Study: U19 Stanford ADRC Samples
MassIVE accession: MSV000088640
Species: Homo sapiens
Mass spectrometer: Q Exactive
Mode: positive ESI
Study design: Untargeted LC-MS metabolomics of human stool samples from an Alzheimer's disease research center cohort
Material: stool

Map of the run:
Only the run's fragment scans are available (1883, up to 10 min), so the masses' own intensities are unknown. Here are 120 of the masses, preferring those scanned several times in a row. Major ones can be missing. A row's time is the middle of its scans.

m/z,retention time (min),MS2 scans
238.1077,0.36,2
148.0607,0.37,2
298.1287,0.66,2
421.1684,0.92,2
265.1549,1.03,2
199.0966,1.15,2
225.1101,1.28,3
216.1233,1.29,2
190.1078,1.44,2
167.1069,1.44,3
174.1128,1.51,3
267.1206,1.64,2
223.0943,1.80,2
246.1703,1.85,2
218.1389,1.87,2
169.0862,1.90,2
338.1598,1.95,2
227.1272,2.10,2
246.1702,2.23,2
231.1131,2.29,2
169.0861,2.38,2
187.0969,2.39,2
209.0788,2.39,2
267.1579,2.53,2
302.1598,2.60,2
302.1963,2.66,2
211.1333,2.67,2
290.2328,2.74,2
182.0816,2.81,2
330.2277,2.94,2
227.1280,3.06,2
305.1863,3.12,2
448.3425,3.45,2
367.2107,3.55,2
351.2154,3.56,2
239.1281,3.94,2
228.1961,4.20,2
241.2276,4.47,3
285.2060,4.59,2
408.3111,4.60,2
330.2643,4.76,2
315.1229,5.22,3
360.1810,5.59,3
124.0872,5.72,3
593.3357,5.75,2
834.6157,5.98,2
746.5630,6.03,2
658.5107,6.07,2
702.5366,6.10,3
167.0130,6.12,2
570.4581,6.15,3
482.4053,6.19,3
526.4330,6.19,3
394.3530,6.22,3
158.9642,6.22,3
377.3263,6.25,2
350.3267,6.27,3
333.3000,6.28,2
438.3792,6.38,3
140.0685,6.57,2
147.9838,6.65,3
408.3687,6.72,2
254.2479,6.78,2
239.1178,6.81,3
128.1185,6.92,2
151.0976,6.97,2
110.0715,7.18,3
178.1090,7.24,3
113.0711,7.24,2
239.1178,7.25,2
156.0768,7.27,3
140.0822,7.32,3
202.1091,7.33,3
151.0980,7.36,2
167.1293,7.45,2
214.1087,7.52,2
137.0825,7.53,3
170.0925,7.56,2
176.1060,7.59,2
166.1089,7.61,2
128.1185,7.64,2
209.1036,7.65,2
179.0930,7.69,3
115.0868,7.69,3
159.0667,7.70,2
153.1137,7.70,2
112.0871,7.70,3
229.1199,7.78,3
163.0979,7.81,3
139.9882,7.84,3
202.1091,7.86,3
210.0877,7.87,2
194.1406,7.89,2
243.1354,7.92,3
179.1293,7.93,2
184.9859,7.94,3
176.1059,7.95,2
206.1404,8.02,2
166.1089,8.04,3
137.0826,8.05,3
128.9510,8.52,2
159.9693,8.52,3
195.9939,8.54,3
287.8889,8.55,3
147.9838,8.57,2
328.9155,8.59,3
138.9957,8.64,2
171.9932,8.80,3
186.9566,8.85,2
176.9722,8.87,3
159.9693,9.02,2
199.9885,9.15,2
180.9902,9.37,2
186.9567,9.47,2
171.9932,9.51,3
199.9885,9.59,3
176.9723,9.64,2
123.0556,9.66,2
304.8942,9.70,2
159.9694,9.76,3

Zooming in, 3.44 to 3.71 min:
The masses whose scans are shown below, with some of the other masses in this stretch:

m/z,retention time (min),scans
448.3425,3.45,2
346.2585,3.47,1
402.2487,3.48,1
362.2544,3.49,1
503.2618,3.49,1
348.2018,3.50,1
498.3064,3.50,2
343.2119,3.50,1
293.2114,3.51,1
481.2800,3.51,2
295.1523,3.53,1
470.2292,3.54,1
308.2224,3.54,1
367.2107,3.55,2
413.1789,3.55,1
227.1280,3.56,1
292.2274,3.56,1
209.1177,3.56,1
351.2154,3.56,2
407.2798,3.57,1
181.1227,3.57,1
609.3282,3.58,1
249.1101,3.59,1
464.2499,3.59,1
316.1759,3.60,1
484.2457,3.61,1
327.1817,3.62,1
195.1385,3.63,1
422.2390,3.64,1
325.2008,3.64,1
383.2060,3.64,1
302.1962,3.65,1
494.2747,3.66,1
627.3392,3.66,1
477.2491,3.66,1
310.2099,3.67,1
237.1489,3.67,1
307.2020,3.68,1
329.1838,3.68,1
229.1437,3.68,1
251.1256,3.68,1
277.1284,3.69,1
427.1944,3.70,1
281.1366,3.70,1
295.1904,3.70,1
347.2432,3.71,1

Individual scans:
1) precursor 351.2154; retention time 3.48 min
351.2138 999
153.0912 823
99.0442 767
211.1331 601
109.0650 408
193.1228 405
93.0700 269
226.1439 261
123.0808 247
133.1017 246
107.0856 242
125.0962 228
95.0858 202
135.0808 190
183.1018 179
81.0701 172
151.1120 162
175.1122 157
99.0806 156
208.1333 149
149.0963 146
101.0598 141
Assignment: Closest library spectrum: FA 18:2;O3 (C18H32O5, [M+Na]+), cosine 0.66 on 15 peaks; too weak to name it. By mass alone: 151.1120 C10H15O+, 149.0963 C10H13O+, 135.0808 C9H11O+, 133.1017 C10H13+, 125.0962 C8H13O+, 123.0808 C8H11O+, 109.0650 C7H9O+, 107.0856 C8H11+, 101.0598 C5H9O2+, 99.0806 C6H11O+, 99.0442 C5H7O2+, 95.0858 C7H11+, 93.0700 C7H9+, 81.0701 C6H9+.

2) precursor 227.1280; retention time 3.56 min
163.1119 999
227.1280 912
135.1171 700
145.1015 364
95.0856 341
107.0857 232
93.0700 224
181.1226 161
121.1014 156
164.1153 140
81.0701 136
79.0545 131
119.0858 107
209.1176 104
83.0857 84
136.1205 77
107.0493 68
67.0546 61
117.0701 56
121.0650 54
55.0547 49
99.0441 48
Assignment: Ion formula C12H19O4+; adduct and structure open. Estimated probability 1.00.
Assigned peaks:
  55.0547: C4H7+
  67.0546: C5H7+
  79.0545: C6H7+
  81.0701: C6H9+
  83.0857: C6H11+
  93.0700: C7H9+
  95.0856: C7H11+
  99.0441: C5H7O2+
  107.0493: C7H7O+
  107.0857: C8H11+
  117.0701: C9H9+
  119.0858: C9H11+
  121.0650: C8H9O+
  121.1014: C9H13+
  135.1171: C10H15+ (loss of C2H4O4)
  145.1015: C11H13+
  163.1119: C11H15O+ (loss of CH2O2 + H2O)
  181.1226: C11H17O2+ (loss of CH2O2)
  209.1176: C12H17O3+ (loss of H2O)
  227.1280: precursor

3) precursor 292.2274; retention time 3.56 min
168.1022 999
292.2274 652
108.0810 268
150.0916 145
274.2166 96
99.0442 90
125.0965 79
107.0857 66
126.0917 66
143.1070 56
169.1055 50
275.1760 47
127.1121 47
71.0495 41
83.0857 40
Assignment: Ion formula C18H30NO2+; adduct and structure open. Estimated probability 0.98.
Assigned peaks:
  71.0495: C4H7O+
  83.0857: C6H11+
  99.0442: C5H7O2+
  107.0857: C8H11+
  108.0810: C7H10N+
  125.0965: C8H13O+
  126.0917: C7H12NO+
  127.1121: C8H15O+
  143.1070: C8H15O2+
  150.0916: C9H12NO+
  168.1022: C9H14NO2+
  274.2166: C18H28NO+ (loss of H2O)
  292.2274: precursor

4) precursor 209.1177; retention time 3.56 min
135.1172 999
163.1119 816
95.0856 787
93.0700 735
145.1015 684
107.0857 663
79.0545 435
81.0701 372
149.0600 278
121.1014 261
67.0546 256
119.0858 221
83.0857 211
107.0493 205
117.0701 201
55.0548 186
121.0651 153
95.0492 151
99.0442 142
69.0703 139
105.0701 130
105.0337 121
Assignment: Ion formula C12H17O3+; adduct and structure open. Estimated probability 1.00.
Assigned peaks:
  55.0548: C4H7+
  67.0546: C5H7+
  69.0703: C5H9+
  79.0545: C6H7+
  81.0701: C6H9+
  83.0857: C6H11+
  93.0700: C7H9+
  95.0492: C6H7O+
  95.0856: C7H11+
  99.0442: C5H7O2+
  105.0337: C7H5O+
  105.0701: C8H9+
  107.0493: C7H7O+
  107.0857: C8H11+
  117.0701: C9H9+ (loss of C3H8O3)
  119.0858: C9H11+ (loss of C3H6O3)
  121.0651: C8H9O+ (loss of C4H8O2)
  121.1014: C9H13+ (loss of C3H4O3)
  135.1172: C10H15+ (loss of C2H2O3)
  145.1015: C11H13+ (loss of CH2O2 + H2O)
  149.0600: C9H9O2+ (loss of C3H8O)
  163.1119: C11H15O+ (loss of CH2O2)

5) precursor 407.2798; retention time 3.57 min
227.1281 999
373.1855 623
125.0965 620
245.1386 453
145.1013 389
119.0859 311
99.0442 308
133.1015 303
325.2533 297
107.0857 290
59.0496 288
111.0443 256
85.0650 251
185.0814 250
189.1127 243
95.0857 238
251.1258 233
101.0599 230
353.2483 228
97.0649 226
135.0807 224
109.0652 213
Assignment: Likely formula C24H38O5 ([M+H]+, ion C24H39O5+). Estimated probability 0.91.
Assigned peaks:
  59.0496: C3H7O+
  85.0650: C5H9O+
  95.0857: C7H11+
  97.0649: C6H9O+
  99.0442: C5H7O2+
  101.0599: C5H9O2+
  107.0857: C8H11+
  109.0652: C7H9O+
  111.0443: C6H7O2+
  119.0859: C9H11+
  125.0965: C8H13O+
  133.1015: C10H13+
  135.0807: C9H11O+
  145.1013: C11H13+
  185.0814: C9H13O4+
  189.1127: C9H17O4+
  227.1281: C12H19O4+
  245.1386: C12H21O5+
  325.2533: C23H33O+
  353.2483: C24H33O2+ (loss of 3 H2O)

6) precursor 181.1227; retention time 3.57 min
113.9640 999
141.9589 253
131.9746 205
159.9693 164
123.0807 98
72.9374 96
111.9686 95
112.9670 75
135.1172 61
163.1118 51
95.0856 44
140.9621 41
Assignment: Ion formula C11H17O2+; adduct and structure open. This ion alone may not settle the call. Much of the strong signal is not assigned to this ion.

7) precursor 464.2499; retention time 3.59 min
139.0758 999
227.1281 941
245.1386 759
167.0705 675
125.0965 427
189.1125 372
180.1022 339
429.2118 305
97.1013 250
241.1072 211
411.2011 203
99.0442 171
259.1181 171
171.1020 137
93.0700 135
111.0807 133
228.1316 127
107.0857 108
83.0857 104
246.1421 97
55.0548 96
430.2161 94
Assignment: Ion formula C21H38NO10+; adduct and structure open. Estimated probability 0.99.
Assigned peaks:
  55.0548: C4H7+
  83.0857: C6H11+
  93.0700: C7H9+
  97.1013: C7H13+
  99.0442: C5H7O2+
  107.0857: C8H11+
  111.0807: C7H11O+
  125.0965: C8H13O+
  139.0758: C8H11O2+
  167.0705: C9H11O3+
  171.1020: C9H15O3+
  180.1022: C10H14NO2+
  189.1125: C9H17O4+
  227.1281: C12H19O4+
  241.1072: C12H17O5+
  245.1386: C12H21O5+
  259.1181: C12H19O6+
  411.2011: C21H31O8+ (loss of 2 H2O + NH3)
  429.2118: C21H33O9+ (loss of H2O + NH3)

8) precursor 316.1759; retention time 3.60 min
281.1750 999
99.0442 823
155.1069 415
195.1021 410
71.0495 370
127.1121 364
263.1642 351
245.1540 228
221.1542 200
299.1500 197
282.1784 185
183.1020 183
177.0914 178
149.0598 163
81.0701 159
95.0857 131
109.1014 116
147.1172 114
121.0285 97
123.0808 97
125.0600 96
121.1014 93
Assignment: Ion formula probably C15H26NO6+. Estimated probability 0.65.
Assigned peaks:
  71.0495: C4H7O+
  81.0701: C6H9+
  95.0857: C7H11+
  99.0442: C5H7O2+
  109.1014: C8H13+
  121.0285: C7H5O2+
  121.1014: C9H13+
  123.0808: C8H11O+
  125.0600: C7H9O2+
  127.1121: C8H15O+
  147.1172: C11H15+
  149.0598: C9H9O2+
  155.1069: C9H15O2+
  183.1020: C10H15O3+
  195.1021: C11H15O3+
  221.1542: C14H21O2+ (loss of CH5NO4)
  299.1500: C15H23O6+ (loss of NH3)

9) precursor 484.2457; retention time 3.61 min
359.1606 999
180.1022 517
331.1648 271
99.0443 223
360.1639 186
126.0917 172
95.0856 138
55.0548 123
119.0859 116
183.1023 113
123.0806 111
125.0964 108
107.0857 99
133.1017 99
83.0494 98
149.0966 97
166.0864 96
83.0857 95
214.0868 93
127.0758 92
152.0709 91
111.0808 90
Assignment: Ion formula C26H34N3O6+; adduct and structure open. This scan alone may not settle the call. Estimated probability 0.91.
Assigned peaks:
  55.0548: C4H7+
  83.0494: C5H7O+
  83.0857: C6H11+
  95.0856: C7H11+
  99.0443: C5H7O2+
  107.0857: C8H11+
  111.0808: C7H11O+
  119.0859: C9H11+
  123.0806: C8H11O+
  125.0964: C8H13O+
  126.0917: C7H12NO+
  127.0758: C7H11O2+
  133.1017: C10H13+
  149.0966: C10H13O+
  152.0709: C8H10NO2+
  166.0864: C9H12NO2+
  180.1022: C10H14NO2+
  183.1023: C10H15O3+
  214.0868: C13H12NO2+
  331.1648: C18H23N2O4+
  359.1606: C19H23N2O5+

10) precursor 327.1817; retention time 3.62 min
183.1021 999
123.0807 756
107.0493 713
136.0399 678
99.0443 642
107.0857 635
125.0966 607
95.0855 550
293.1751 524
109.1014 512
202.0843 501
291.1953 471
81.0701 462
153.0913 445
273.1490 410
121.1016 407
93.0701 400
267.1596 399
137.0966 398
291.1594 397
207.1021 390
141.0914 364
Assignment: Ion formula probably C17H27O6+. This ion alone may not settle the call. Estimated probability 0.57.
Assigned peaks:
  81.0701: C6H9+
  93.0701: C7H9+
  95.0855: C7H11+
  99.0443: C5H7O2+
  107.0493: C7H7O+
  107.0857: C8H11+
  109.1014: C8H13+
  121.1016: C9H13+
  123.0807: C8H11O+
  125.0966: C8H13O+
  137.0966: C9H13O+
  141.0914: C8H13O2+
  153.0913: C9H13O2+
  183.1021: C10H15O3+
  207.1021: C12H15O3+
  267.1596: C15H23O4+ (loss of C2H4O2)
  273.1490: C17H21O3+ (loss of 3 H2O)
  291.1594: C17H23O4+ (loss of 2 H2O)

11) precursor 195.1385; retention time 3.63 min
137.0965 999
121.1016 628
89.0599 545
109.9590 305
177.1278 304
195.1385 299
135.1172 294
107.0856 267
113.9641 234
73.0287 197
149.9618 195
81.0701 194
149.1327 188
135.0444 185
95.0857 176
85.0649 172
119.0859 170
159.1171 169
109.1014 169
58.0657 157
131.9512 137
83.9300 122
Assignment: Ion formula C12H19O2+; adduct and structure open. Estimated probability 1.00.
Assigned peaks:
  73.0287: C3H5O2+
  81.0701: C6H9+
  85.0649: C5H9O+
  95.0857: C7H11+
  107.0856: C8H11+ (loss of C4H8O2)
  109.1014: C8H13+ (loss of C4H6O2)
  119.0859: C9H11+ (loss of C3H8O2)
  121.1016: C9H13+ (loss of C3H6O2)
  135.1172: C10H15+ (loss of C2H4O2)
  137.0965: C9H13O+ (loss of C3H6O)
  149.1327: C11H17+ (loss of CH2O2)
  159.1171: C12H15+ (loss of 2 H2O)
  177.1278: C12H17O+ (loss of H2O)
  195.1385: precursor

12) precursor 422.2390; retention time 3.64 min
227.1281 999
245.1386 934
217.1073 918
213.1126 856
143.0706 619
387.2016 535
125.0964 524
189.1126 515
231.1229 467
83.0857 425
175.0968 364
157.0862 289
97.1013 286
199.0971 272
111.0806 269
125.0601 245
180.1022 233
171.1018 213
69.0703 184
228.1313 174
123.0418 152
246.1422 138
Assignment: Ion formula C19H36NO9+; adduct and structure open. Estimated probability 1.00. Likely class: Glycerolipids.
Assigned peaks:
  69.0703: C5H9+
  83.0857: C6H11+
  97.1013: C7H13+
  111.0806: C7H11O+
  125.0601: C7H9O2+
  125.0964: C8H13O+
  143.0706: C7H11O3+
  157.0862: C8H13O3+
  171.1018: C9H15O3+
  175.0968: C8H15O4+
  180.1022: C10H14NO2+
  189.1126: C9H17O4+
  199.0971: C10H15O4+
  213.1126: C11H17O4+
  217.1073: C10H17O5+
  227.1281: C12H19O4+
  231.1229: C11H19O5+
  245.1386: C12H21O5+
  387.2016: C19H31O8+ (loss of H2O + NH3)

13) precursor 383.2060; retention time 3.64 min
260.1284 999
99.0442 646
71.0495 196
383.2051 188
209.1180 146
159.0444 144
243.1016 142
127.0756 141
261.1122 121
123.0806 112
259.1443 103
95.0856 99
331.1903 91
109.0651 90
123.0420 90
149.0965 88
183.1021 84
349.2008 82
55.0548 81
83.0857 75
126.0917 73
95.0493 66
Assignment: By mass alone: 149.0965 C10H13O+, 127.0756 C7H11O2+, 126.0917 C7H12NO+, 123.0806 C8H11O+, 109.0651 C7H9O+, 99.0442 C5H7O2+, 95.0856 C7H11+, 95.0493 C6H7O+, 83.0857 C6H11+, 71.0495 C4H7O+, 55.0548 C4H7+.

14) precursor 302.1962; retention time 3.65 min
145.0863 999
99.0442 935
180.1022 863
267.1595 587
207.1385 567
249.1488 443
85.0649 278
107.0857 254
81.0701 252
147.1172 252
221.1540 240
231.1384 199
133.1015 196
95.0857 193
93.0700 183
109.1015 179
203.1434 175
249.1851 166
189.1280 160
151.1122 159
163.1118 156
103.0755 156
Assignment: Likely formula C15H24O5 ([M+NH4]+, ion C15H28NO5+). Estimated probability 0.92.
Assigned peaks:
  81.0701: C6H9+
  85.0649: C5H9O+
  93.0700: C7H9+
  95.0857: C7H11+
  99.0442: C5H7O2+
  103.0755: C5H11O2+
  107.0857: C8H11+
  109.1015: C8H13+
  133.1015: C10H13+
  145.0863: C7H13O3+
  147.1172: C11H15+
  151.1122: C10H15O+
  163.1118: C11H15O+
  189.1280: C13H17O+
  203.1434: C14H19O+
  207.1385: C13H19O2+
  221.1540: C14H21O2+
  231.1384: C15H19O2+
  249.1488: C15H21O3+ (loss of 2 H2O + NH3)
  267.1595: C15H23O4+ (loss of H2O + NH3)

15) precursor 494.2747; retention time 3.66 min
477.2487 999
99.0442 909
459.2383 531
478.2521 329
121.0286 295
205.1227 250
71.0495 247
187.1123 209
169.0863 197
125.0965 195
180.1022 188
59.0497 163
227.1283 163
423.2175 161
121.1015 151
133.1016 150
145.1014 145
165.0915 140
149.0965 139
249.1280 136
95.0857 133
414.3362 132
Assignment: Likely formula C26H36O8 ([M+NH4]+, ion C26H40NO8+). Estimated probability 0.88.
Assigned peaks:
  59.0497: C3H7O+
  71.0495: C4H7O+
  95.0857: C7H11+
  99.0442: C5H7O2+
  121.0286: C7H5O2+
  121.1015: C9H13+
  125.0965: C8H13O+
  133.1016: C10H13+
  145.1014: C11H13+
  149.0965: C10H13O+
  165.0915: C10H13O2+
  169.0863: C9H13O3+
  180.1022: C10H14NO2+
  187.1123: C13H15O+
  205.1227: C13H17O2+
  227.1283: C12H19O4+
  249.1280: C18H17O+
  423.2175: C26H31O5+
  459.2383: C26H35O7+ (loss of H2O + NH3)
  477.2487: C26H37O8+ (loss of NH3)

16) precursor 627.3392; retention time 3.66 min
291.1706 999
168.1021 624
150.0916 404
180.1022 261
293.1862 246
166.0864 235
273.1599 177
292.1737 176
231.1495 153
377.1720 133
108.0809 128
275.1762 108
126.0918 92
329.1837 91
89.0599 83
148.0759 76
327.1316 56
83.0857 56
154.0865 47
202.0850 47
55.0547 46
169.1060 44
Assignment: Likely formula C33H46N4O8 ([M+H]+, ion C33H47N4O8+). Estimated probability 0.91.
Assigned peaks:
  55.0547: C4H7+
  83.0857: C6H11+
  108.0809: C7H10N+
  126.0918: C7H12NO+
  148.0759: C9H10NO+
  150.0916: C9H12NO+
  154.0865: C8H12NO2+
  166.0864: C9H12NO2+
  168.1021: C9H14NO2+
  180.1022: C10H14NO2+
  231.1495: C14H19N2O+
  273.1599: C16H21N2O2+
  275.1762: C16H23N2O2+
  291.1706: C16H23N2O3+
  293.1862: C16H25N2O3+
  377.1720: C19H25N2O6+

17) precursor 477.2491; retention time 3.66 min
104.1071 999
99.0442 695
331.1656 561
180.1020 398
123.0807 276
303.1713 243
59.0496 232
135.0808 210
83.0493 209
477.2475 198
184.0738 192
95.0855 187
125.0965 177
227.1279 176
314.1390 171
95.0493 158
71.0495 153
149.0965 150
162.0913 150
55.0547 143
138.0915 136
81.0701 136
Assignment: Appears at about the same time as scan 15, and the two masses fit one molecule, C26H36O8, as [M+NH4]+ there and [M+H]+ here. That would make the ion C26H37O8+.
Assigned peaks:
  55.0547: C4H7+
  59.0496: C3H7O+
  71.0495: C4H7O+
  81.0701: C6H9+
  83.0493: C5H7O+
  95.0493: C6H7O+
  95.0855: C7H11+
  99.0442: C5H7O2+
  123.0807: C8H11O+
  125.0965: C8H13O+
  135.0808: C9H11O+
  149.0965: C10H13O+
  227.1279: C12H19O4+
  477.2475: precursor

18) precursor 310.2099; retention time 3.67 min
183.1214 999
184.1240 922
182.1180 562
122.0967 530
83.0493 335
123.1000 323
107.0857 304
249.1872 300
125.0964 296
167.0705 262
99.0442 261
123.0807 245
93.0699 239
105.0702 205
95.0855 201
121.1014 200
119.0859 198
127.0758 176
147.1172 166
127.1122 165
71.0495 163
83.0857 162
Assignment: Ion formula probably C18H29O4+. What was isolated is the M+1 isotope of that ion. Estimated probability 0.68.

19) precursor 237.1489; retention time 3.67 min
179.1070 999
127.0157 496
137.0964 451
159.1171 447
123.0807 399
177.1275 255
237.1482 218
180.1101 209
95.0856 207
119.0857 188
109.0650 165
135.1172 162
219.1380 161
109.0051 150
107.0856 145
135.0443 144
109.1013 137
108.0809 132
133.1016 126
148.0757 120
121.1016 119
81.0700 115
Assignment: Likely formula C14H20O3 ([M+H]+, ion C14H21O3+). Estimated probability 0.92.
Possible structures for C14H20O3 [M+H]+ (probability):
  CC(=O)C=C(C)C12OOC(C=C1C)CC2(C)C: 0.42
  CC(=O)C=C(C)C1(O)C(C)=CC(=O)CC1(C)C: 0.12
  CC(=O)C=CC12OC1(C)C1(CCC2(C)C)CO1: 0.10
  4-[5-(4-oxopentan-2-yl)furan-2-yl]pentan-2-one, CC(=O)CC(C)c1ccc(C(C)CC(C)=O)o1: 0.08
  not listed: 0.28
Assigned peaks:
  81.0700: C6H9+
  95.0856: C7H11+
  107.0856: C8H11+
  109.0650: C7H9O+
  109.1013: C8H13+
  119.0857: C9H11+
  121.1016: C9H13+
  123.0807: C8H11O+
  133.1016: C10H13+
  135.0443: C8H7O2+
  135.1172: C10H15+
  137.0964: C9H13O+
  159.1171: C12H15+ (loss of C2H6O3)
  177.1275: C12H17O+ (loss of C2H4O2)
  179.1070: C11H15O2+ (loss of C3H6O)
  219.1380: C14H19O2+ (loss of H2O)
  237.1482: precursor

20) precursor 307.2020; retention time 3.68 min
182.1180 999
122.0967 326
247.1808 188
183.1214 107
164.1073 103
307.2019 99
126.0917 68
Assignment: Ion formula probably C17H27N2O3+. Estimated probability 0.51.
Assigned peaks:
  122.0967: C8H12N+
  126.0917: C7H12NO+
  164.1073: C10H14NO+
  182.1180: C10H16NO2+
  247.1808: C15H23N2O+ (loss of C2H4O2)
  307.2019: precursor

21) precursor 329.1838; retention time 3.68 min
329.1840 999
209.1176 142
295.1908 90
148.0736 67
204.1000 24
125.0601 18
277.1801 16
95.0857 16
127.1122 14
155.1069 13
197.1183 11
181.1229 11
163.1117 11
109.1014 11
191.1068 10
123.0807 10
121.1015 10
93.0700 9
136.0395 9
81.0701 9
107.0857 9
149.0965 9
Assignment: Likely formula C17H26N2O3 ([M+Na]+, ion C17H26N2NaO3+). This ion alone may not settle the call. Estimated probability 0.71.
Assigned peaks:
  81.0701: C6H9+
  93.0700: C7H9+
  95.0857: C7H11+
  107.0857: C8H11+
  109.1014: C8H13+
  121.1015: C9H13+
  123.0807: C8H11O+
  125.0601: C7H9O2+
  127.1122: C8H15O+
  136.0395: C7H6NO2+
  148.0736: C7H11NNaO+
  149.0965: C10H13O+
  155.1069: C9H15O2+
  163.1117: C11H15O+
  181.1229: C11H17O2+
  191.1068: C12H15O2+
  197.1183: C11H17O3+
  204.1000: C10H15NNaO2+
  209.1176: C12H17O3+
  277.1801: C17H25O3+ (loss of HN2Na)
  329.1840: precursor

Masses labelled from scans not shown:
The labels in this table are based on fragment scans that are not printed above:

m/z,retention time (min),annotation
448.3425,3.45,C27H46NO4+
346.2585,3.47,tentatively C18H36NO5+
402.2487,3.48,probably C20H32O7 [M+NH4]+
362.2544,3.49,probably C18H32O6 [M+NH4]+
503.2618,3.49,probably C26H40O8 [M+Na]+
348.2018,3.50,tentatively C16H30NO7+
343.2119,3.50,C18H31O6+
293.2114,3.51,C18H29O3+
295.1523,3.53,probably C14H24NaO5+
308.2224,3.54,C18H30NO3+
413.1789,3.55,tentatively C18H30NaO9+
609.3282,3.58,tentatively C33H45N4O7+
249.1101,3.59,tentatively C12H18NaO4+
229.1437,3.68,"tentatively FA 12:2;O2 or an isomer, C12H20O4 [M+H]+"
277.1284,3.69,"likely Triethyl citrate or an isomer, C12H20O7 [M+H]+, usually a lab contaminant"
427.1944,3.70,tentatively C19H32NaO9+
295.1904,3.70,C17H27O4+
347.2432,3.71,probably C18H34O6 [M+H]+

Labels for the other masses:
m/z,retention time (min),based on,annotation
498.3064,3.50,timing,probably [M+NH4]+ of the molecule that gives 503.2618 (C26H40O8)
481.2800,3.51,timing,probably [M+H]+ of the molecule that gives 503.2618 (C26H40O8)
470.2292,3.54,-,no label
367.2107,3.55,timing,probably [M+Na]+ of the molecule that gives 362.2544 (C18H32O6)
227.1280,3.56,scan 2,C12H19O4+
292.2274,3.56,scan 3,C18H30NO2+
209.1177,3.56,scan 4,C12H17O3+
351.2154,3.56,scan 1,no label
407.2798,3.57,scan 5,probably C24H38O5 [M+H]+
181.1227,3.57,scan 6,probably C11H17O2+ (the spectrum may be mixed)
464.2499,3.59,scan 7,C21H38NO10+
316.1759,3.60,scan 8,tentatively C15H26NO6+
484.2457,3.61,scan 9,probably C26H34N3O6+
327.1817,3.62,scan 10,tentatively C17H27O6+
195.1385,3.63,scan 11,C12H19O2+
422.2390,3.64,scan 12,C19H36NO9+
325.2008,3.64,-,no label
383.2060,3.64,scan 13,no label
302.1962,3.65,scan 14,probably C15H24O5 [M+NH4]+
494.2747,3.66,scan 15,probably C26H36O8 [M+NH4]+
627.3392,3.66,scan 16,probably C33H46N4O8 [M+H]+
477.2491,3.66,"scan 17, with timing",probably [M+H]+ of the molecule that gives 494.2747 (C26H36O8)
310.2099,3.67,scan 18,perhaps an isotope peak of C18H29O4+
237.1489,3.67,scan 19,probably C14H20O3 [M+H]+
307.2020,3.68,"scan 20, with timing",probably [M+H]+ of the molecule that gives 329.1838 (C17H26N2O3)
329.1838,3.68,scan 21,probably C17H26N2O3 [M+Na]+
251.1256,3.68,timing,probably [M+Na]+ of the molecule that gives 229.1437 (tentatively FA 12:2;O2 or an isomer)
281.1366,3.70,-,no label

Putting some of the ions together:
- At 3.49 min, 2 masses probably come from one molecule, C18H32O6: 362.2544 [M+NH4]+ and 367.2107 [M+Na]+.
- At 3.49 min, 3 masses probably come from one molecule, C26H40O8: 503.2618 [M+Na]+, 481.2800 [M+H]+ and 498.3064 [M+NH4]+.
- At 3.66 min, 2 masses probably come from one molecule, C26H36O8: 494.2747 [M+NH4]+ and 477.2491 [M+H]+.
- At 3.68 min, 2 masses probably come from one molecule, C17H26N2O3: 329.1838 [M+Na]+ and 307.2020 [M+H]+.
- At 3.68 min, 2 masses probably come from one molecule, tentatively FA 12:2;O2 or an isomer (C12H20O4): 229.1437 [M+H]+ and 251.1256 [M+Na]+.